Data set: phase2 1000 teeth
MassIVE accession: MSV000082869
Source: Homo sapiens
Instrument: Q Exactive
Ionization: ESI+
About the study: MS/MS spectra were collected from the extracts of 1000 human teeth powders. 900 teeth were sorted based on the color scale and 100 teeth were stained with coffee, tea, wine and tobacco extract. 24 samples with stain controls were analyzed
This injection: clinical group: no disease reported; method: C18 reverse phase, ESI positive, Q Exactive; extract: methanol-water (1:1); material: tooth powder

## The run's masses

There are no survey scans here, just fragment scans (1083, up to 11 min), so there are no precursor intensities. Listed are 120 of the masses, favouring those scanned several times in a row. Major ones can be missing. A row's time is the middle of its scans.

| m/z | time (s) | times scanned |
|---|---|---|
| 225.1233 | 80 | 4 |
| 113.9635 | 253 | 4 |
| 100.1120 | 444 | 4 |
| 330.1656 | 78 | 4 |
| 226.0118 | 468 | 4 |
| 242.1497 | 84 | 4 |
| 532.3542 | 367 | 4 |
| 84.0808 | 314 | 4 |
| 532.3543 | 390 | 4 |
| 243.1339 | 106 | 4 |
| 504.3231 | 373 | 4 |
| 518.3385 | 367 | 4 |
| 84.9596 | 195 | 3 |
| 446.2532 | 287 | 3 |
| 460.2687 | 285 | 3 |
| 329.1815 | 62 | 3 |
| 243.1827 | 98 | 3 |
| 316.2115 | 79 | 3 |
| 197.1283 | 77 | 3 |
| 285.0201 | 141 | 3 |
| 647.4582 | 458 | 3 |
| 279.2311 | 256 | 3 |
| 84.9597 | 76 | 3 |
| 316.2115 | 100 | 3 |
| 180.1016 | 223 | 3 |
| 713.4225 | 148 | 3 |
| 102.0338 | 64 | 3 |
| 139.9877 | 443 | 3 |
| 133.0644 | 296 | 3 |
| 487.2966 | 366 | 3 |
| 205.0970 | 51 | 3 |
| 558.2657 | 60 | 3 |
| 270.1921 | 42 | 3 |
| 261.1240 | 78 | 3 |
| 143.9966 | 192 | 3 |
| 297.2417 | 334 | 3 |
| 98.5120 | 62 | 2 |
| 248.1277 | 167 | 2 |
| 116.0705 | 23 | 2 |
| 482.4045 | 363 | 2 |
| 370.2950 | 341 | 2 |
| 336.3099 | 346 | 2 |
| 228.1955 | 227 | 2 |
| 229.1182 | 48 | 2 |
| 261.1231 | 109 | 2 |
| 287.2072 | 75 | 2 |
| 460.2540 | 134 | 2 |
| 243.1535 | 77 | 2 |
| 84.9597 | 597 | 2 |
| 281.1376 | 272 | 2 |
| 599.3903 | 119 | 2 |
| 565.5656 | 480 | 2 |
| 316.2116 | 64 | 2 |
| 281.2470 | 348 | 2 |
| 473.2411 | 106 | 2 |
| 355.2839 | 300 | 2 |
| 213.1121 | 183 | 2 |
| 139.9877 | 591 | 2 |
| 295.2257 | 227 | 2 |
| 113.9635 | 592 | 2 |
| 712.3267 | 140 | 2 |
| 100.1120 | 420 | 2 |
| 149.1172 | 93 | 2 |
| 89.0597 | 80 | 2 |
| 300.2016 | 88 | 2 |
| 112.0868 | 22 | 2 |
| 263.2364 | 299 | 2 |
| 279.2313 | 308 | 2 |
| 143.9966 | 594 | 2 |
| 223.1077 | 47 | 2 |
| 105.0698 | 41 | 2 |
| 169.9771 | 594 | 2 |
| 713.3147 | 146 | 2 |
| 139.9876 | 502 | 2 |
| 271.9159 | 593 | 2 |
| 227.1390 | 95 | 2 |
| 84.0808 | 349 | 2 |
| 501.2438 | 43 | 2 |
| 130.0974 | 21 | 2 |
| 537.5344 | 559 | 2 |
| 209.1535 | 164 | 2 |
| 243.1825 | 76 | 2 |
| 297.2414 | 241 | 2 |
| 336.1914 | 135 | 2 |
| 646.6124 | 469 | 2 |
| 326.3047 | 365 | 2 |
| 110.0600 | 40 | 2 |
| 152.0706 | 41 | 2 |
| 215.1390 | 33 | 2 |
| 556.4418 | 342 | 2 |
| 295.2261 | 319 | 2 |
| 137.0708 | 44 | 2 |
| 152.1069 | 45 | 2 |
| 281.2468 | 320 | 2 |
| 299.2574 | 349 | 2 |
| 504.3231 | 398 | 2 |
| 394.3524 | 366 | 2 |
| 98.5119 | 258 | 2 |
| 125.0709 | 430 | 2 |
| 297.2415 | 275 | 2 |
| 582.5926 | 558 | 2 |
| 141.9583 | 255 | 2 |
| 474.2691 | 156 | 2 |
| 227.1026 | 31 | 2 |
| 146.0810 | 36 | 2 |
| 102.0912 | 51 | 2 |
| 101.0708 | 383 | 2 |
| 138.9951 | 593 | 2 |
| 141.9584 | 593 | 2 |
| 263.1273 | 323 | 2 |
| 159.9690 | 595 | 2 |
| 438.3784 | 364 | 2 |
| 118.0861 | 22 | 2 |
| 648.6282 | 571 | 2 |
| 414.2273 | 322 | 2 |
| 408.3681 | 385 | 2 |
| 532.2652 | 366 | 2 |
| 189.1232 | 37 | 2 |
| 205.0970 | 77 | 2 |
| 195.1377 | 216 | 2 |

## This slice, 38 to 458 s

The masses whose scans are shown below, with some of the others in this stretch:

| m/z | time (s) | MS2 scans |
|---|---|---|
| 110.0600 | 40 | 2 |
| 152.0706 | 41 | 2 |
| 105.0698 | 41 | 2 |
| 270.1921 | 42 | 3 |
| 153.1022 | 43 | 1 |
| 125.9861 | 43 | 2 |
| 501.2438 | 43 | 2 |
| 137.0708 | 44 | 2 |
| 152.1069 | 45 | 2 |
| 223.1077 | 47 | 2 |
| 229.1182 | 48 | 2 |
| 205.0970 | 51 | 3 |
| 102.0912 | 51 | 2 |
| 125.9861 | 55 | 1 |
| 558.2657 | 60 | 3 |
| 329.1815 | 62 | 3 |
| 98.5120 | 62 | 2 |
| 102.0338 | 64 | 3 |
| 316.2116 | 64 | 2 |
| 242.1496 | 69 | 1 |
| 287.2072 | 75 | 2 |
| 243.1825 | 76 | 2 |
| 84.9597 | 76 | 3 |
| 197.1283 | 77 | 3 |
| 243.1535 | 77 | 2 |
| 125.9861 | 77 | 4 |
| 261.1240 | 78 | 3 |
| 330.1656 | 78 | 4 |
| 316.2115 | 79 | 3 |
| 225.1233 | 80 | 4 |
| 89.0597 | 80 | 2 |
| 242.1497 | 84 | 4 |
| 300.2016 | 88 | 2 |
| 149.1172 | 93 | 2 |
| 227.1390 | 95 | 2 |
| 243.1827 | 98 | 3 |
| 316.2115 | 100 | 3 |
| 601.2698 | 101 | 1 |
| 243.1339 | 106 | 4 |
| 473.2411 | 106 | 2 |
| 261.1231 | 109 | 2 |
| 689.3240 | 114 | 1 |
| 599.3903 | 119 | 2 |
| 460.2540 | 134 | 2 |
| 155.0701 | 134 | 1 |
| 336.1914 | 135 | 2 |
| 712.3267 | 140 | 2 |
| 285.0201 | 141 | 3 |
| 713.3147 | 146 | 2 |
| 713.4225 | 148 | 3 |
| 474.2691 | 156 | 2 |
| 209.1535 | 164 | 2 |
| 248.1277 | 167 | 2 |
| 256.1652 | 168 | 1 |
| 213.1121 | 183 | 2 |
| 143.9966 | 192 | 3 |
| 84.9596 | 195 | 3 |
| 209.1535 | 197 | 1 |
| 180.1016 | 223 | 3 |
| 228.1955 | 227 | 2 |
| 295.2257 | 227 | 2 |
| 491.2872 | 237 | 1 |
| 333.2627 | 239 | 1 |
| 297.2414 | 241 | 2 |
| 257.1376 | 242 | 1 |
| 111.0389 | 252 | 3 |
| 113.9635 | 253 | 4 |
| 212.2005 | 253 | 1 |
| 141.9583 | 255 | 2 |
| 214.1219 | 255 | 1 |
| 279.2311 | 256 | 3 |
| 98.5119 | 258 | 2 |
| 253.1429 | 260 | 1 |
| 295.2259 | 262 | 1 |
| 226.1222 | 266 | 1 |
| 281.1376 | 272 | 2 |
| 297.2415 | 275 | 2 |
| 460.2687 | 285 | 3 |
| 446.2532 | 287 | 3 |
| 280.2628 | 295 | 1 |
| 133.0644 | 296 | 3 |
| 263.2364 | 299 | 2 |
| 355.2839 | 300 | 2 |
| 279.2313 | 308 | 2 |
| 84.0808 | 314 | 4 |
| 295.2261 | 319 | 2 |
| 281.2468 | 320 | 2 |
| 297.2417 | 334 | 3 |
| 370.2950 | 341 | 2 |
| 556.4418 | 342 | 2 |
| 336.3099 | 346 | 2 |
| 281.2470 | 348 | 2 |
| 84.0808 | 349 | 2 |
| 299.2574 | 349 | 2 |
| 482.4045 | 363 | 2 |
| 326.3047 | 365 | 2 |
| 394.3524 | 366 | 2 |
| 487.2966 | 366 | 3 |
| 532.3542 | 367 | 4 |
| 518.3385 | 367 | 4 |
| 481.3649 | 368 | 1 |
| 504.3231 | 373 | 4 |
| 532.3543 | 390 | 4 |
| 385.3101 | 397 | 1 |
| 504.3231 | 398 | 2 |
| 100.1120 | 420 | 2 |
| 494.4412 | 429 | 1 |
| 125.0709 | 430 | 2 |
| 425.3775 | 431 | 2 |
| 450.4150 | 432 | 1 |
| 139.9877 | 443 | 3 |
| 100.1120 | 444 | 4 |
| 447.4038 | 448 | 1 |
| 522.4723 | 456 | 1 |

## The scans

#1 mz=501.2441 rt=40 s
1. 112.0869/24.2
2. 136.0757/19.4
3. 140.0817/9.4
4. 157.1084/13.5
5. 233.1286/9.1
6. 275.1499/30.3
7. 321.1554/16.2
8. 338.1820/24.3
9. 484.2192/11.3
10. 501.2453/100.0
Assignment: [M+H]+ of C24H32N6O6; probably Arg-Tyr-Tyr, NC(N)=NCCCC(N)C(=O)NC(Cc1ccc(O)cc1)C(=O)NC(Cc1ccc(O)cc1)C(=O)O or a near isomer. Confidence 0.73. Likely class: Polypeptides.
Peak formulas, by exact mass: 112.0869: C5H10N3+; 136.0757: C8H10NO+; 140.0817: C6H10N3O+; 157.1084: C6H13N4O+; 233.1286: C13H17N2O2+; 321.1554: C15H21N4O4+; 338.1820: C15H24N5O4+; 484.2192: C24H30N5O6+; 501.2453: precursor

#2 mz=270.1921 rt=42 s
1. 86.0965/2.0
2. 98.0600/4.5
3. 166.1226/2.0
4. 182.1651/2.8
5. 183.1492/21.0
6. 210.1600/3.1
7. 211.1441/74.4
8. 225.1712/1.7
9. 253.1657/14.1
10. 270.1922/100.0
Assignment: [M+H]+ of C12H23N5O2; a weak lead is cyclo(L-Leu-Arg), CC(C)CC1NC(=O)C(CCCNC(=N)N)NC1=O or something close to it. Confidence 0.51. Likely class: Carboxylic acids and derivatives.
Possible structures for C12H23N5O2 [M+H]+ (probability): 0.36 cyclo(L-Leu-Arg), CC(C)CC1NC(=O)C(CCCNC(=N)N)NC1=O; 0.08 CCC(C)C1NC(=O)C(CCCNC(=N)N)NC1=O (in silico); 0.56 not listed
Peak formulas, by exact mass: 98.0600: C5H8NO+; 183.1492: C10H19N2O+; 210.1600: C11H20N3O+; 211.1441: C11H19N2O2+; 253.1657: C12H21N4O2+; 270.1922: precursor

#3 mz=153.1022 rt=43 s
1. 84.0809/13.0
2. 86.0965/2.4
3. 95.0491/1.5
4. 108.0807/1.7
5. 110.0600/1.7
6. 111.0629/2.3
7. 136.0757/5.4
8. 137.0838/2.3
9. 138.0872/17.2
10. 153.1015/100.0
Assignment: C8H13N2O+; most likely C8H12N2O as [M+H]+. No structure assigned. Confidence 0.86.
Peak formulas, by exact mass: 84.0809: C5H10N+; 86.0965: C5H12N+; 95.0491: C6H7O+; 108.0807: C7H10N+; 110.0600: C6H8NO+; 136.0757: C8H10NO+; 137.0838: C8H11NO+•; 153.1015: precursor

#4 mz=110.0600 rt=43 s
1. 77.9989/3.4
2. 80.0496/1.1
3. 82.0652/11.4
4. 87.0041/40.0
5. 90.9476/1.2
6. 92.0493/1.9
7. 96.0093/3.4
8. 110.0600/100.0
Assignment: Ion formula probably C6H8NO+.

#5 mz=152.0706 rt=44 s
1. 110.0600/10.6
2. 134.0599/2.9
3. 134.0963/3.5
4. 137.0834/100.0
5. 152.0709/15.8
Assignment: C8H10NO2+; most likely C8H9NO2 as [M+H]+. No structure assigned.

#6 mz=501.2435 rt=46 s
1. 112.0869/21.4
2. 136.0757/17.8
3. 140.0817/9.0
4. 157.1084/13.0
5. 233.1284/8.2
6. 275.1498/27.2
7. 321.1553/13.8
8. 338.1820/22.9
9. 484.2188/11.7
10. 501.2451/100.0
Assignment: [M+H]+ of C24H32N6O6; probably Arg-Tyr-Tyr, NC(N)=NCCCC(N)C(=O)NC(Cc1ccc(O)cc1)C(=O)NC(Cc1ccc(O)cc1)C(=O)O or a near isomer. Confidence 0.73. Likely class: Polypeptides.
Peak formulas, by exact mass: 112.0869: C5H10N3+; 136.0757: C8H10NO+; 140.0817: C6H10N3O+; 157.1084: C6H13N4O+; 233.1284: C13H17N2O2+; 321.1553: C15H21N4O4+; 338.1820: C15H24N5O4+; 484.2188: C24H30N5O6+; 501.2451: precursor

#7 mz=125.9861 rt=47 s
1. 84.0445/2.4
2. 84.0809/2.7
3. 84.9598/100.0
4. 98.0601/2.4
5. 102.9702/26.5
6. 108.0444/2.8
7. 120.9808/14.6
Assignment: Likely calcium adduct ion: CaC3H4NO2+. Confidence 0.65.

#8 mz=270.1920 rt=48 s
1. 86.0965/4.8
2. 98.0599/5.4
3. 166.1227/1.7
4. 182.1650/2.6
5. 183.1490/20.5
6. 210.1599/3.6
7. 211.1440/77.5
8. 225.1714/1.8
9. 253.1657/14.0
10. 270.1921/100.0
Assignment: [M+H]+ of C12H23N5O2; a weak lead is cyclo(L-Leu-Arg), CC(C)CC1NC(=O)C(CCCNC(=N)N)NC1=O or something close to it. Confidence 0.51. Likely class: Carboxylic acids and derivatives.
Possible structures for C12H23N5O2 [M+H]+ (probability): 0.42 cyclo(L-Leu-Arg), CC(C)CC1NC(=O)C(CCCNC(=N)N)NC1=O; 0.08 CCC(C)C1NC(=O)C(CCCNC(=N)N)NC1=O (in silico); 0.50 not listed
Peak formulas, by exact mass: 86.0965: C5H12N+; 98.0599: C5H8NO+; 183.1490: C10H19N2O+; 210.1599: C11H20N3O+; 211.1440: C11H19N2O2+; 253.1657: C12H21N4O2+; 270.1921: precursor

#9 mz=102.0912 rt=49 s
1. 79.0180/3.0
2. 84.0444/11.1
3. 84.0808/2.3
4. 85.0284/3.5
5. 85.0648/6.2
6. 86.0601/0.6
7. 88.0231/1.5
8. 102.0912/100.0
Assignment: Ion formula C5H12NO+; adduct and structure open.

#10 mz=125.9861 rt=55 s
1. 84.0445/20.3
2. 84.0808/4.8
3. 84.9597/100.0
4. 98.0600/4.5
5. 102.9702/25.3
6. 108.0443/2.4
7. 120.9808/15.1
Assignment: Likely calcium adduct ion: CaC3H4NO2+. Confidence 0.65.

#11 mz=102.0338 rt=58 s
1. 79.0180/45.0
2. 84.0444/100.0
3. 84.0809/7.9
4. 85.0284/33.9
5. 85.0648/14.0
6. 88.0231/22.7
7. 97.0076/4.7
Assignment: Unknown.

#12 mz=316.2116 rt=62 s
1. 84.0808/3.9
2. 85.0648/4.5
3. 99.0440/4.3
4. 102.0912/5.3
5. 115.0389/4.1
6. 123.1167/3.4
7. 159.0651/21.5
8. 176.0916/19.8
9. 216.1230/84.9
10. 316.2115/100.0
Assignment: Tentatively COC(=O)CCC(=O)OCCN1C(C)(C)CC(O)CC1(C)C (C16H29NO5, [M+H]+). Confidence 0.66.
Possible structures for C16H29NO5 [M+H]+ (probability): 0.66 COC(=O)CCC(=O)OCCN1C(C)(C)CC(O)CC1(C)C; 0.06 C=C(CC(=O)OC)OOCCN1C(C)(C)CC(O)CC1(C)C; 0.03 COC(=O)CCC(=O)OCCN1C(C)(C)CCC(O)C1(C)C; 0.25 not listed
Peak formulas, by exact mass: 84.0808: C5H10N+; 85.0648: C5H9O+; 99.0440: C5H7O2+; 102.0912: C5H12NO+; 115.0389: C5H7O3+; 159.0651: C7H11O4+; 176.0916: C7H14NO4+; 216.1230: C10H18NO4+; 316.2115: precursor

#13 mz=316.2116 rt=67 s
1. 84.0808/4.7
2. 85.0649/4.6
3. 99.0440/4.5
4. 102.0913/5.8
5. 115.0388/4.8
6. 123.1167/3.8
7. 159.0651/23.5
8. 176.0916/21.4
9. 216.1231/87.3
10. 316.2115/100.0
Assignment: Tentatively COC(=O)CCC(=O)OCCN1C(C)(C)CC(O)CC1(C)C (C16H29NO5, [M+H]+). Confidence 0.66.
Possible structures for C16H29NO5 [M+H]+ (probability): 0.66 COC(=O)CCC(=O)OCCN1C(C)(C)CC(O)CC1(C)C; 0.06 C=C(CC(=O)OC)OOCCN1C(C)(C)CC(O)CC1(C)C; 0.03 COC(=O)CCC(=O)OCCN1C(C)(C)CCC(O)C1(C)C; 0.25 not listed
Peak formulas, by exact mass: 84.0808: C5H10N+; 85.0649: C5H9O+; 99.0440: C5H7O2+; 102.0913: C5H12NO+; 115.0388: C5H7O3+; 123.1167: C9H15+; 159.0651: C7H11O4+; 176.0916: C7H14NO4+; 216.1231: C10H18NO4+; 316.2115: precursor

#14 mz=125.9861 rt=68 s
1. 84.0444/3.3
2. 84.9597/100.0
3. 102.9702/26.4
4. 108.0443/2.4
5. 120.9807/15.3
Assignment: Likely calcium adduct ion: CaC3H4NO2+. Confidence 0.65.

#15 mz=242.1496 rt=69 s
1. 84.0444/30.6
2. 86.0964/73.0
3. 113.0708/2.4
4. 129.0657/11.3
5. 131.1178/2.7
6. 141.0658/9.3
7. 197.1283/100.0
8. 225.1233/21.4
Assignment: [M+H]+ of C11H19N3O3; a weak lead is CC(C)CC1NC(=O)C(CCC(N)=O)NC1=O or something close to it. Confidence 0.63. Likely class: Carboxylic acids and derivatives.
Peak formulas, by exact mass: 84.0444: C4H6NO+; 86.0964: C5H12N+; 129.0657: C5H9N2O2+; 141.0658: C6H9N2O2+; 197.1283: C10H17N2O2+; 225.1233: C11H17N2O3+

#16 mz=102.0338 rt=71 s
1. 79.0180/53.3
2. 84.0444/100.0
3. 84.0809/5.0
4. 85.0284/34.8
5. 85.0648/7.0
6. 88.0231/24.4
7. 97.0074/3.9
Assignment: No annotation.

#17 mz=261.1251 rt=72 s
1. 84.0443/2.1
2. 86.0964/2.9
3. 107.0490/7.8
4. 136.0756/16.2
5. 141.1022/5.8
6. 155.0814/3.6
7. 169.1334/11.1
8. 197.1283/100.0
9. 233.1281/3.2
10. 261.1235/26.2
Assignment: C14H17N2O3+; most likely C14H16N2O3 as [M+H]+. No structure assigned.

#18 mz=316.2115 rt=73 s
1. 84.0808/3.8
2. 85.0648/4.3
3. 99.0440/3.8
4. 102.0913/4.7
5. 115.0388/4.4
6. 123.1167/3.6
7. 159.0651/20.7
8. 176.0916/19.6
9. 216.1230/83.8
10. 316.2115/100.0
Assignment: Tentatively COC(=O)CCC(=O)OCCN1C(C)(C)CC(O)CC1(C)C (C16H29NO5, [M+H]+). Confidence 0.66.
Possible structures for C16H29NO5 [M+H]+ (probability): 0.66 COC(=O)CCC(=O)OCCN1C(C)(C)CC(O)CC1(C)C; 0.06 C=C(CC(=O)OC)OOCCN1C(C)(C)CC(O)CC1(C)C; 0.03 COC(=O)CCC(=O)OCCN1C(C)(C)CCC(O)C1(C)C; 0.25 not listed
Peak formulas, by exact mass: 84.0808: C5H10N+; 85.0648: C5H9O+; 99.0440: C5H7O2+; 102.0913: C5H12NO+; 115.0388: C5H7O3+; 123.1167: C9H15+; 159.0651: C7H11O4+; 176.0916: C7H14NO4+; 216.1230: C10H18NO4+; 316.2115: precursor

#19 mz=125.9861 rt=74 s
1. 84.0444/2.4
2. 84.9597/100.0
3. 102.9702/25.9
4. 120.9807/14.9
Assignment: Likely calcium adduct ion: CaC3H4NO2+. Confidence 0.65.

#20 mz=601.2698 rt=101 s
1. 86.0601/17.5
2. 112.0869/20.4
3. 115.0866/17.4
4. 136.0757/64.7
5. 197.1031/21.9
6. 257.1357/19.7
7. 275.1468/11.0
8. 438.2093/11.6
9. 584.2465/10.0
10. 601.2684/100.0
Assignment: Ranked ion formulas (unconfirmed): C26H41N4O12+, score 0.56. Assuming C26H41N4O12+: peaks explained: 584.2465 C26H38N3O12+, 438.2093 C17H32N3O10+, 197.1031 C8H13N4O2+, 136.0757 C8H10NO+, 115.0866 C5H11N2O+, 112.0869 C5H10N3+, 86.0601 C4H8NO+.

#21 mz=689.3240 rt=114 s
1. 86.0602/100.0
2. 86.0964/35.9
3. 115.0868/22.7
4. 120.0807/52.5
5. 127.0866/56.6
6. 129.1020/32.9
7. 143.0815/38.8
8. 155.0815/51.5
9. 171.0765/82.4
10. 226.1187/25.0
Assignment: Ion formula probably C31H45N8O10+. Another ion of the same compound would help confirm this. Confidence 0.79.
Peak formulas, by exact mass: 86.0602: C4H8NO+; 86.0964: C5H12N+; 115.0868: C5H11N2O+; 120.0807: C8H10N+; 127.0866: C6H11N2O+; 129.1020: C6H13N2O+; 143.0815: C6H11N2O2+; 155.0815: C7H11N2O2+; 171.0765: C7H11N2O3+; 226.1187: C10H16N3O3+

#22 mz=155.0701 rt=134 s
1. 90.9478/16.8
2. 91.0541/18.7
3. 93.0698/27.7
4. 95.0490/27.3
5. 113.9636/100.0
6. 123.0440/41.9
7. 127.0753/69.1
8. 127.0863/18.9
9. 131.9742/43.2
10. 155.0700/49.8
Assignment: Ion formula C8H11O3+; adduct and structure open. May be an in-source fragment.

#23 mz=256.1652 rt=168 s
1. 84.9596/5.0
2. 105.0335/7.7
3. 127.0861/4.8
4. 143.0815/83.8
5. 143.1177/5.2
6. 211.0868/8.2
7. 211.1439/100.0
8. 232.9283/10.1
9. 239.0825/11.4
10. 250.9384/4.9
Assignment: C12H22N3O3+; most likely C12H21N3O3 as [M+H]+. No structure assigned. Confidence 0.83. Likely class: Carboxylic acids and derivatives.
Peak formulas, by exact mass: 105.0335: C7H5O+; 127.0861: C6H11N2O+; 143.0815: C6H11N2O2+; 143.1177: C7H15N2O+; 211.1439: C11H19N2O2+

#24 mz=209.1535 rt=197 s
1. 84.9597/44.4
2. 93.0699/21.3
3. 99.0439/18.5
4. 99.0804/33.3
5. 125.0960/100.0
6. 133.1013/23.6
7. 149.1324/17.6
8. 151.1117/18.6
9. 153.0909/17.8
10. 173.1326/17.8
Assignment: Ion formula C13H21O2+; adduct and structure open. This scan alone may not settle the call. Confidence 0.98.
Peak formulas, by exact mass: 93.0699: C7H9+; 99.0439: C5H7O2+; 99.0804: C6H11O+; 125.0960: C8H13O+; 133.1013: C10H13+; 149.1324: C11H17+; 151.1117: C10H15O+; 153.0909: C9H13O2+; 173.1326: C13H17+

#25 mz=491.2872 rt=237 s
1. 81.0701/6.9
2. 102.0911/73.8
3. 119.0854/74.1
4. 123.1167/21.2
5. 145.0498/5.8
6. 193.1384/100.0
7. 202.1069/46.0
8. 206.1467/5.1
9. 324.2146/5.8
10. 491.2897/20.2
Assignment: Small ions: 123.1167 C9H15+, 119.0854 C9H11+, 81.0701 C6H9+.

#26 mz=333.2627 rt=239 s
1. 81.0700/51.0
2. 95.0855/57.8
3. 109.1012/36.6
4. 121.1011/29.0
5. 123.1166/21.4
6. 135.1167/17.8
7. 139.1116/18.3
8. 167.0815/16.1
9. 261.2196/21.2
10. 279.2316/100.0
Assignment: Ion formula C18H37O5+; adduct and structure open. Confidence 1.00. Likely class: Fatty Acyls.
Peak formulas, by exact mass: 81.0700: C6H9+; 95.0855: C7H11+; 109.1012: C8H13+; 121.1011: C9H13+; 123.1166: C9H15+; 135.1167: C10H15+; 139.1116: C9H15O+; 279.2316: C18H31O2+

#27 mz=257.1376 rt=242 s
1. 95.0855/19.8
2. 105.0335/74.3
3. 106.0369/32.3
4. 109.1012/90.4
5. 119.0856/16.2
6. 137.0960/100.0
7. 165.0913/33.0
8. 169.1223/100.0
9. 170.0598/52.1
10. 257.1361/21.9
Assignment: C13H21O5+; most likely C13H20O5 as [M+H]+. No structure assigned. Confidence 0.81.
Peak formulas, by exact mass: 95.0855: C7H11+; 105.0335: C7H5O+; 109.1012: C8H13+; 119.0856: C9H11+; 137.0960: C9H13O+; 165.0913: C10H13O2+; 169.1223: C10H17O2+; 257.1361: precursor

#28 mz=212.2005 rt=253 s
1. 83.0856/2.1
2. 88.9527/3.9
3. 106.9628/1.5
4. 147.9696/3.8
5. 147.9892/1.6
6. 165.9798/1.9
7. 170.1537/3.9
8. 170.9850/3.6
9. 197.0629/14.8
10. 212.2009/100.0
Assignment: Ion formula probably C13H26NO+.

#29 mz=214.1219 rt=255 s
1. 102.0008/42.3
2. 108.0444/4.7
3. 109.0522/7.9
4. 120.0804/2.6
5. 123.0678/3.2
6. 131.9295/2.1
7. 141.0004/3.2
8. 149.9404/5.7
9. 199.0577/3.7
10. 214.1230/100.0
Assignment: C14H16NO+; most likely C14H15NO as [M+H]+. No structure assigned.

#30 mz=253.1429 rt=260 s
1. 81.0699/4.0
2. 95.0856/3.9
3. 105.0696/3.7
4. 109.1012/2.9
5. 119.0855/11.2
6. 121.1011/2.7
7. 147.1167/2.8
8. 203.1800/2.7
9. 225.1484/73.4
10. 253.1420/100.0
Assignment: C14H21O4+; most likely C14H20O4 as [M+H]+. No structure assigned. Confidence 0.90.
Peak formulas, by exact mass: 81.0699: C6H9+; 95.0856: C7H11+; 105.0696: C8H9+; 119.0855: C9H11+; 225.1484: C13H21O3+; 253.1420: precursor

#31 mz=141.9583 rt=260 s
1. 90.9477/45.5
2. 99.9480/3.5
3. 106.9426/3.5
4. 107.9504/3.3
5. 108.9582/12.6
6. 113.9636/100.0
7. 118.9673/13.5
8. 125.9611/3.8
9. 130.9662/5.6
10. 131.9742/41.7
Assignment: Likely inorganic or metal-containing ion. Confidence 0.80.

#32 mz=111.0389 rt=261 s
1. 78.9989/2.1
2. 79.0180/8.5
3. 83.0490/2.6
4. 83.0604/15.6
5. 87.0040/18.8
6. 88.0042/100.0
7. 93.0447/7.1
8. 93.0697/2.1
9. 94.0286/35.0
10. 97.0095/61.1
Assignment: Not annotated.

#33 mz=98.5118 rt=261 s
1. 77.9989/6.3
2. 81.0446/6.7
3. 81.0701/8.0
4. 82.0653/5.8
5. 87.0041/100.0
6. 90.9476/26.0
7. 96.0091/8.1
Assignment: Not annotated.

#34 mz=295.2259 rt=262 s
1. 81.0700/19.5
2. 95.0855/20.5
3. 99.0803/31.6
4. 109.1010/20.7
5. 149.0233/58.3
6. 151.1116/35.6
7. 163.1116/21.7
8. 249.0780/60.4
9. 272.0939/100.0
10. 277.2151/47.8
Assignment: Ion formula C18H31O3+; adduct and structure open. Confidence 1.00.
Peak formulas, by exact mass: 81.0700: C6H9+; 95.0855: C7H11+; 99.0803: C6H11O+; 109.1010: C8H13+; 151.1116: C10H15O+; 163.1116: C11H15O+; 277.2151: C18H29O2+

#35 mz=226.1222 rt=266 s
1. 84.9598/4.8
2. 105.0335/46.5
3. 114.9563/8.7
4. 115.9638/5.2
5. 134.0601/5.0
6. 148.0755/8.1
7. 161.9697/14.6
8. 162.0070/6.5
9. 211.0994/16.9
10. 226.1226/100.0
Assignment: C15H16NO+; most likely C15H15NO as [M+H]+. No structure assigned. This scan alone may not settle the call. Confidence 0.73.
Peak formulas, by exact mass: 105.0335: C7H5O+; 134.0601: C8H8NO+; 148.0755: C9H10NO+; 211.0994: C14H13NO+•; 226.1226: precursor

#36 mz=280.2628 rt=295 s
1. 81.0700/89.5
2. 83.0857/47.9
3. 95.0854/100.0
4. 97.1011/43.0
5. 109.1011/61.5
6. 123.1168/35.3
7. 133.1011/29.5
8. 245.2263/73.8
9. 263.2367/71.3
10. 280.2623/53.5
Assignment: Likely the lipid FA 18:2 amide (C18H33NO, [M+H]+). Confidence 0.79.
Peak formulas, by exact mass: 81.0700: C6H9+; 83.0857: C6H11+; 95.0854: C7H11+; 97.1011: C7H13+; 109.1011: C8H13+; 123.1168: C9H15+; 133.1011: C10H13+; 245.2263: C18H29+; 263.2367: C18H31O+; 280.2623: precursor

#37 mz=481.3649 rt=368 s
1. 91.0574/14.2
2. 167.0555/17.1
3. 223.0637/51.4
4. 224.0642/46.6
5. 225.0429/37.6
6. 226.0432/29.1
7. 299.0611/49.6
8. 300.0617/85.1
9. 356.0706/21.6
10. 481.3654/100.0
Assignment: Likely siloxane background ion. Confidence 0.95.

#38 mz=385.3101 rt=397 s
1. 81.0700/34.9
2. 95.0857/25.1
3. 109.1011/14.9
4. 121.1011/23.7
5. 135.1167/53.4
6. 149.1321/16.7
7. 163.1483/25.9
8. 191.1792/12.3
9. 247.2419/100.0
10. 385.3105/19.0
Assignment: Ion formula probably C26H41O2+. Confidence 0.83.
Peak formulas, by exact mass: 81.0700: C6H9+; 95.0857: C7H11+; 109.1011: C8H13+; 121.1011: C9H13+; 135.1167: C10H15+; 149.1321: C11H17+; 163.1483: C12H19+; 191.1792: C14H23+; 247.2419: C18H31+; 385.3105: precursor

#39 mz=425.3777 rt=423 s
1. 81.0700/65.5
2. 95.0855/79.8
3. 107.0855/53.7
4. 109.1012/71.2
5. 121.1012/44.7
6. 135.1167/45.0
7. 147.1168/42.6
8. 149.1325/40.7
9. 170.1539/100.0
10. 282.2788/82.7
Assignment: Ion formula C30H49O+; adduct and structure open. Confidence 0.99.
Peak formulas, by exact mass: 81.0700: C6H9+; 95.0855: C7H11+; 107.0855: C8H11+; 109.1012: C8H13+; 121.1012: C9H13+; 135.1167: C10H15+; 147.1168: C11H15+; 149.1325: C11H17+

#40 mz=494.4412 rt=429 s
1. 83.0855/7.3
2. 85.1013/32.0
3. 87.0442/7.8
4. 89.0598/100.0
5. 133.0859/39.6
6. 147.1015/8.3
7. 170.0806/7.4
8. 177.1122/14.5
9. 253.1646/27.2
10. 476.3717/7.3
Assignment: Ion formula probably C27H60NO6+. Confidence 0.58.
Peak formulas, by exact mass: 83.0855: C6H11+; 85.1013: C6H13+; 87.0442: C4H7O2+; 147.1015: C7H15O3+; 253.1646: C11H25O6+

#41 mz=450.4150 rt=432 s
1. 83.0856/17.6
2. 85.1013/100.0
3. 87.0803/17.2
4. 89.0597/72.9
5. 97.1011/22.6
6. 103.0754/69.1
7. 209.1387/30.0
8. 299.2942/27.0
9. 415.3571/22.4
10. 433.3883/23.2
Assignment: [M+NH4]+ of C25H52O5; a weak lead is 1-[2-[2-[2-(2-methoxyethoxy)ethoxy]ethoxy]ethoxy]hexadecane, CCCCCCCCCCCCCCCCOCCOCCOCCOCCOC or something close to it. Confidence 0.51. Likely class: Organooxygen compounds.
Peak formulas, by exact mass: 83.0856: C6H11+; 85.1013: C6H13+; 87.0803: C5H11O+; 97.1011: C7H13+; 103.0754: C5H11O2+; 209.1387: C9H21O5+; 433.3883: C25H53O5+

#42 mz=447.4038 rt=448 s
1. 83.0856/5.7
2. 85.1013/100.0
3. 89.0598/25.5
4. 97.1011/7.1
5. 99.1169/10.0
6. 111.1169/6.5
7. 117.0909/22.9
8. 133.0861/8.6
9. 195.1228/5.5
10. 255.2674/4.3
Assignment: [M+H]+ of C26H54O5; a weak lead is 2-[2-[2-(2-octadecoxyethoxy)ethoxy]ethoxy]ethanol, CCCCCCCCCCCCCCCCCCOCCOCCOCCOCCO or something close to it. Confidence 0.51. Likely class: Organooxygen compounds.
Possible structures for C26H54O5 [M+H]+ (probability): 0.24 2-[2-[2-(2-octadecoxyethoxy)ethoxy]ethoxy]ethanol, CCCCCCCCCCCCCCCCCCOCCOCCOCCOCCO; 0.05 1-[2-[2-[2-(2-ethoxyethoxy)ethoxy]ethoxy]ethoxy]hexadecane, CCCCCCCCCCCCCCCCOCCOCCOCCOCCOCC; 0.04 CCCCCCCCCCCCCCOCC(C)OCC(C)OCC(C)OCC(C)O (in silico); 0.67 not listed
Peak formulas, by exact mass: 83.0856: C6H11+; 85.1013: C6H13+; 97.1011: C7H13+; 99.1169: C7H15+; 111.1169: C8H15+; 117.0909: C6H13O2+; 195.1228: C8H19O5+; 255.2674: C17H35O+

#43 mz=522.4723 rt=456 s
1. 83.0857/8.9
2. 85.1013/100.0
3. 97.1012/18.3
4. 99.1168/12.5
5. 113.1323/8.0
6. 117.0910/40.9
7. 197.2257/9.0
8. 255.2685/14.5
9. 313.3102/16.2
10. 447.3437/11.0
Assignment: C29H64NO6+; most likely C29H60O6 as [M+NH4]+. No structure assigned. Confidence 0.78.
Possible structures for C29H60O6 [M+NH4]+ (probability): 0.18 CCCCCCCCCCCCCCOCC(C)OCC(C)OCC(C)OCC(C)OCC(C)O (in silico); 0.82 not listed
Peak formulas, by exact mass: 83.0857: C6H11+; 85.1013: C6H13+; 97.1012: C7H13+; 99.1168: C7H15+; 113.1323: C8H17+; 117.0910: C6H13O2+; 197.2257: C14H29+; 255.2685: C17H35O+

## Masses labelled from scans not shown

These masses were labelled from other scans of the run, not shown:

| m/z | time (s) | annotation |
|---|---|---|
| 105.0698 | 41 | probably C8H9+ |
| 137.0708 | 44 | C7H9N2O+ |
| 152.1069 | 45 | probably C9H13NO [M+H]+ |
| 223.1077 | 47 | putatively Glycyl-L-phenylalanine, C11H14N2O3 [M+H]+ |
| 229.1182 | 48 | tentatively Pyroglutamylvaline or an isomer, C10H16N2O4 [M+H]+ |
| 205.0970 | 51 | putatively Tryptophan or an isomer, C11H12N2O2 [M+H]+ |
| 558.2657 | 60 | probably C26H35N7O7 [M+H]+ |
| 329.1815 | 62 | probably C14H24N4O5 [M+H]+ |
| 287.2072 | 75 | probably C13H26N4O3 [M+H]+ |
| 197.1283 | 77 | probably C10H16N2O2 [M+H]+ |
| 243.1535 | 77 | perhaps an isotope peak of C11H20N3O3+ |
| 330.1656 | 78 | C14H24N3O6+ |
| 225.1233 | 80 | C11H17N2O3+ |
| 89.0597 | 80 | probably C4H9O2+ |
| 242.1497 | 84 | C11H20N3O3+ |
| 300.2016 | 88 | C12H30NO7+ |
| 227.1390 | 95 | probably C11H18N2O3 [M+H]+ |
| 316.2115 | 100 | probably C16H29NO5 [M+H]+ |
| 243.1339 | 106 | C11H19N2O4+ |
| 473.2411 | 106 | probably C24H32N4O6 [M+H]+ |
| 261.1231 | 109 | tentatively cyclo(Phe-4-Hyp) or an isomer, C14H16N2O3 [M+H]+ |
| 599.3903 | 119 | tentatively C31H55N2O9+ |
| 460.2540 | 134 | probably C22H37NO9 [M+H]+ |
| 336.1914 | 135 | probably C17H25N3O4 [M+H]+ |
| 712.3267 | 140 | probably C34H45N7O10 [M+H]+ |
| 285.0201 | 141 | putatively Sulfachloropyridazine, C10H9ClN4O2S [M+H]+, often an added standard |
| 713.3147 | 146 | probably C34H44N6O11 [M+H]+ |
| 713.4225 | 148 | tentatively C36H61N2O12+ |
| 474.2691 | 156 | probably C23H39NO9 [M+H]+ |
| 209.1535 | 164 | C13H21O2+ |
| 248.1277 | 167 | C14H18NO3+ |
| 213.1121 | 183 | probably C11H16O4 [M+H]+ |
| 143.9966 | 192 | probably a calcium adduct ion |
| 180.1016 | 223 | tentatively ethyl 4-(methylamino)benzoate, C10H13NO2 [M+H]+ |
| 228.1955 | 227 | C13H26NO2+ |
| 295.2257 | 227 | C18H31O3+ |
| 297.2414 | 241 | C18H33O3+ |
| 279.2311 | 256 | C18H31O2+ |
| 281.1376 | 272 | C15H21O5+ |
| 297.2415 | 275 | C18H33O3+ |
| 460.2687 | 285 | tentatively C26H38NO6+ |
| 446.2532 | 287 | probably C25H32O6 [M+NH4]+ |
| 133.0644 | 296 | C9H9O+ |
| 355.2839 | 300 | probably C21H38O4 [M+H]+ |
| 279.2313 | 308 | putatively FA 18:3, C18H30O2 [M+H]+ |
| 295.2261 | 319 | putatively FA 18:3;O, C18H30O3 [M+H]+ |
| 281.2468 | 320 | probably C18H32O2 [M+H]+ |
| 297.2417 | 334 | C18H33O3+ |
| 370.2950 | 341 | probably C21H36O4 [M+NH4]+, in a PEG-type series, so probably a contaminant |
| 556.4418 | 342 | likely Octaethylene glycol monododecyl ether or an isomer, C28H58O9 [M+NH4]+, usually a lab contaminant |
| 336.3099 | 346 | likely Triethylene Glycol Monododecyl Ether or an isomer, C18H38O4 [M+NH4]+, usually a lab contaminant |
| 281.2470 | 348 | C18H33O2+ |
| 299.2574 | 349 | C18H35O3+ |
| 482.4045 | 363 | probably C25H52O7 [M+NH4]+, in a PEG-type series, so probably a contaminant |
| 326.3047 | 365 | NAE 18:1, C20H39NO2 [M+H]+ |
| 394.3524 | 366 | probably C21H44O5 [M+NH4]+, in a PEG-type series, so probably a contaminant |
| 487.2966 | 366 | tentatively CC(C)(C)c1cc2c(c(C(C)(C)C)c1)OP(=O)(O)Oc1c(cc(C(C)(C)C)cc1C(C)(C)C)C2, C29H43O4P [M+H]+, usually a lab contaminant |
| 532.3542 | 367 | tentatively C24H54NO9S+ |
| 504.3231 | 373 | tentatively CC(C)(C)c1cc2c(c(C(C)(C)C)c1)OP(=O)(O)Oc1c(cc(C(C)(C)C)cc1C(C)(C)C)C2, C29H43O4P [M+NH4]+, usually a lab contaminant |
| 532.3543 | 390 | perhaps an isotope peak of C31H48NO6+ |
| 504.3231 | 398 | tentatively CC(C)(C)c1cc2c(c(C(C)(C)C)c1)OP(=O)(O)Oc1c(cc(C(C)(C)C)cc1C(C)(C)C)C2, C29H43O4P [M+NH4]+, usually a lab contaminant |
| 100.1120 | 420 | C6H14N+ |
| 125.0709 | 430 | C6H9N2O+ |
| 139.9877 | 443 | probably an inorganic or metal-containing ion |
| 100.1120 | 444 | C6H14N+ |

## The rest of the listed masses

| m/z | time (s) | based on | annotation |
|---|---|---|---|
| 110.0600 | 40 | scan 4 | tentatively C6H8NO+ |
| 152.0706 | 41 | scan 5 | probably C8H9NO2 [M+H]+ |
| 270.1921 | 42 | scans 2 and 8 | tentatively cyclo(L-Leu-Arg) or an isomer, C12H23N5O2 [M+H]+ |
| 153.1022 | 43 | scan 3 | probably C8H12N2O [M+H]+ |
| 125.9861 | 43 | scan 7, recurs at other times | probably a calcium adduct ion (perhaps background, or a peak's tail) |
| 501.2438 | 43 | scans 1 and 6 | likely Arg-Tyr-Tyr or an isomer, C24H32N6O6 [M+H]+ |
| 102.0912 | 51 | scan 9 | probably C5H12NO+ |
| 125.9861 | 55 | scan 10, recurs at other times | probably a calcium adduct ion (perhaps background, or a peak's tail) |
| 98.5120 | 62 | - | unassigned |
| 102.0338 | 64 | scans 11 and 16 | unassigned |
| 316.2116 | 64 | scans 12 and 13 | tentatively COC(=O)CCC(=O)OCCN1C(C)(C)CC(O)CC1(C)C, C16H29NO5 [M+H]+, usually a lab contaminant |
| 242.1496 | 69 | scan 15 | tentatively CC(C)CC1NC(=O)C(CCC(N)=O)NC1=O or an isomer, C11H19N3O3 [M+H]+ |
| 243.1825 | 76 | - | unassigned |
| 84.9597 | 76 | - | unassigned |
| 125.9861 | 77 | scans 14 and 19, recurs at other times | probably a calcium adduct ion (perhaps background, or a peak's tail) |
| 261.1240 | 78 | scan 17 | probably C14H16N2O3 [M+H]+ |
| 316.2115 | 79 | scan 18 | tentatively COC(=O)CCC(=O)OCCN1C(C)(C)CC(O)CC1(C)C, C16H29NO5 [M+H]+, usually a lab contaminant |
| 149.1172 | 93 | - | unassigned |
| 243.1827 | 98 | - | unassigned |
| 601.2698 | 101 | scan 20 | unassigned |
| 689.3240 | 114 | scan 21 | tentatively C31H45N8O10+ |
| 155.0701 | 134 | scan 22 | probably C8H11O3+ |
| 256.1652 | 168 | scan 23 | probably C12H21N3O3 [M+H]+ |
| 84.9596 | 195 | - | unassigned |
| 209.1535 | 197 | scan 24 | probably C13H21O2+ |
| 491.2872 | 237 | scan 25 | unassigned |
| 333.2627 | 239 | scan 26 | C18H37O5+ |
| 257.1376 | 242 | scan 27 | probably C13H20O5 [M+H]+ |
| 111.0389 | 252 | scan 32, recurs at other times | unassigned (perhaps background, or a peak's tail) |
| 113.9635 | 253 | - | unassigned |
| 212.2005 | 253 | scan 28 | tentatively C13H26NO+ |
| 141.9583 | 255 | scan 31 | probably an inorganic or metal-containing ion |
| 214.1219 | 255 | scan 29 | probably C14H15NO [M+H]+ |
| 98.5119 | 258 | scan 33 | unassigned |
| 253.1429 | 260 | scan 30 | probably C14H20O4 [M+H]+ |
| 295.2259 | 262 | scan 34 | C18H31O3+ |
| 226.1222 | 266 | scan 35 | probably C15H15NO [M+H]+ |
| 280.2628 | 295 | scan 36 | likely FA 18:2 amide, C18H33NO [M+H]+ |
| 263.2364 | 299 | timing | probably [M+H-NH3]+ of the molecule that gives 280.2628 (likely FA 18:2 amide) |
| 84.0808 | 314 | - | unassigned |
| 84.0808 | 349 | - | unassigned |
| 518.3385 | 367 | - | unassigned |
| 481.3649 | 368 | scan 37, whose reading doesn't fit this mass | unassigned |
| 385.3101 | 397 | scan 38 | tentatively C26H41O2+ |
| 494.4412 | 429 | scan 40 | tentatively C27H60NO6+ |
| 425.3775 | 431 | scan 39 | C30H49O+ |
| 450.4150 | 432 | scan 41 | tentatively 1-[2-[2-[2-(2-methoxyethoxy)ethoxy]ethoxy]ethoxy]hexadecane or an isomer, C25H52O5 [M+NH4]+, usually a lab contaminant |
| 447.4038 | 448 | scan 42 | tentatively 2-[2-[2-(2-octadecoxyethoxy)ethoxy]ethoxy]ethanol or an isomer, C26H54O5 [M+H]+, usually a lab contaminant |
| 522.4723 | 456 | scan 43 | probably C29H60O6 [M+NH4]+ |

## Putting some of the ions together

- At 295 s, 2 masses probably come from one molecule, likely FA 18:2 amide (C18H33NO): 280.2628 [M+H]+ and 263.2364 [M+H-NH3]+.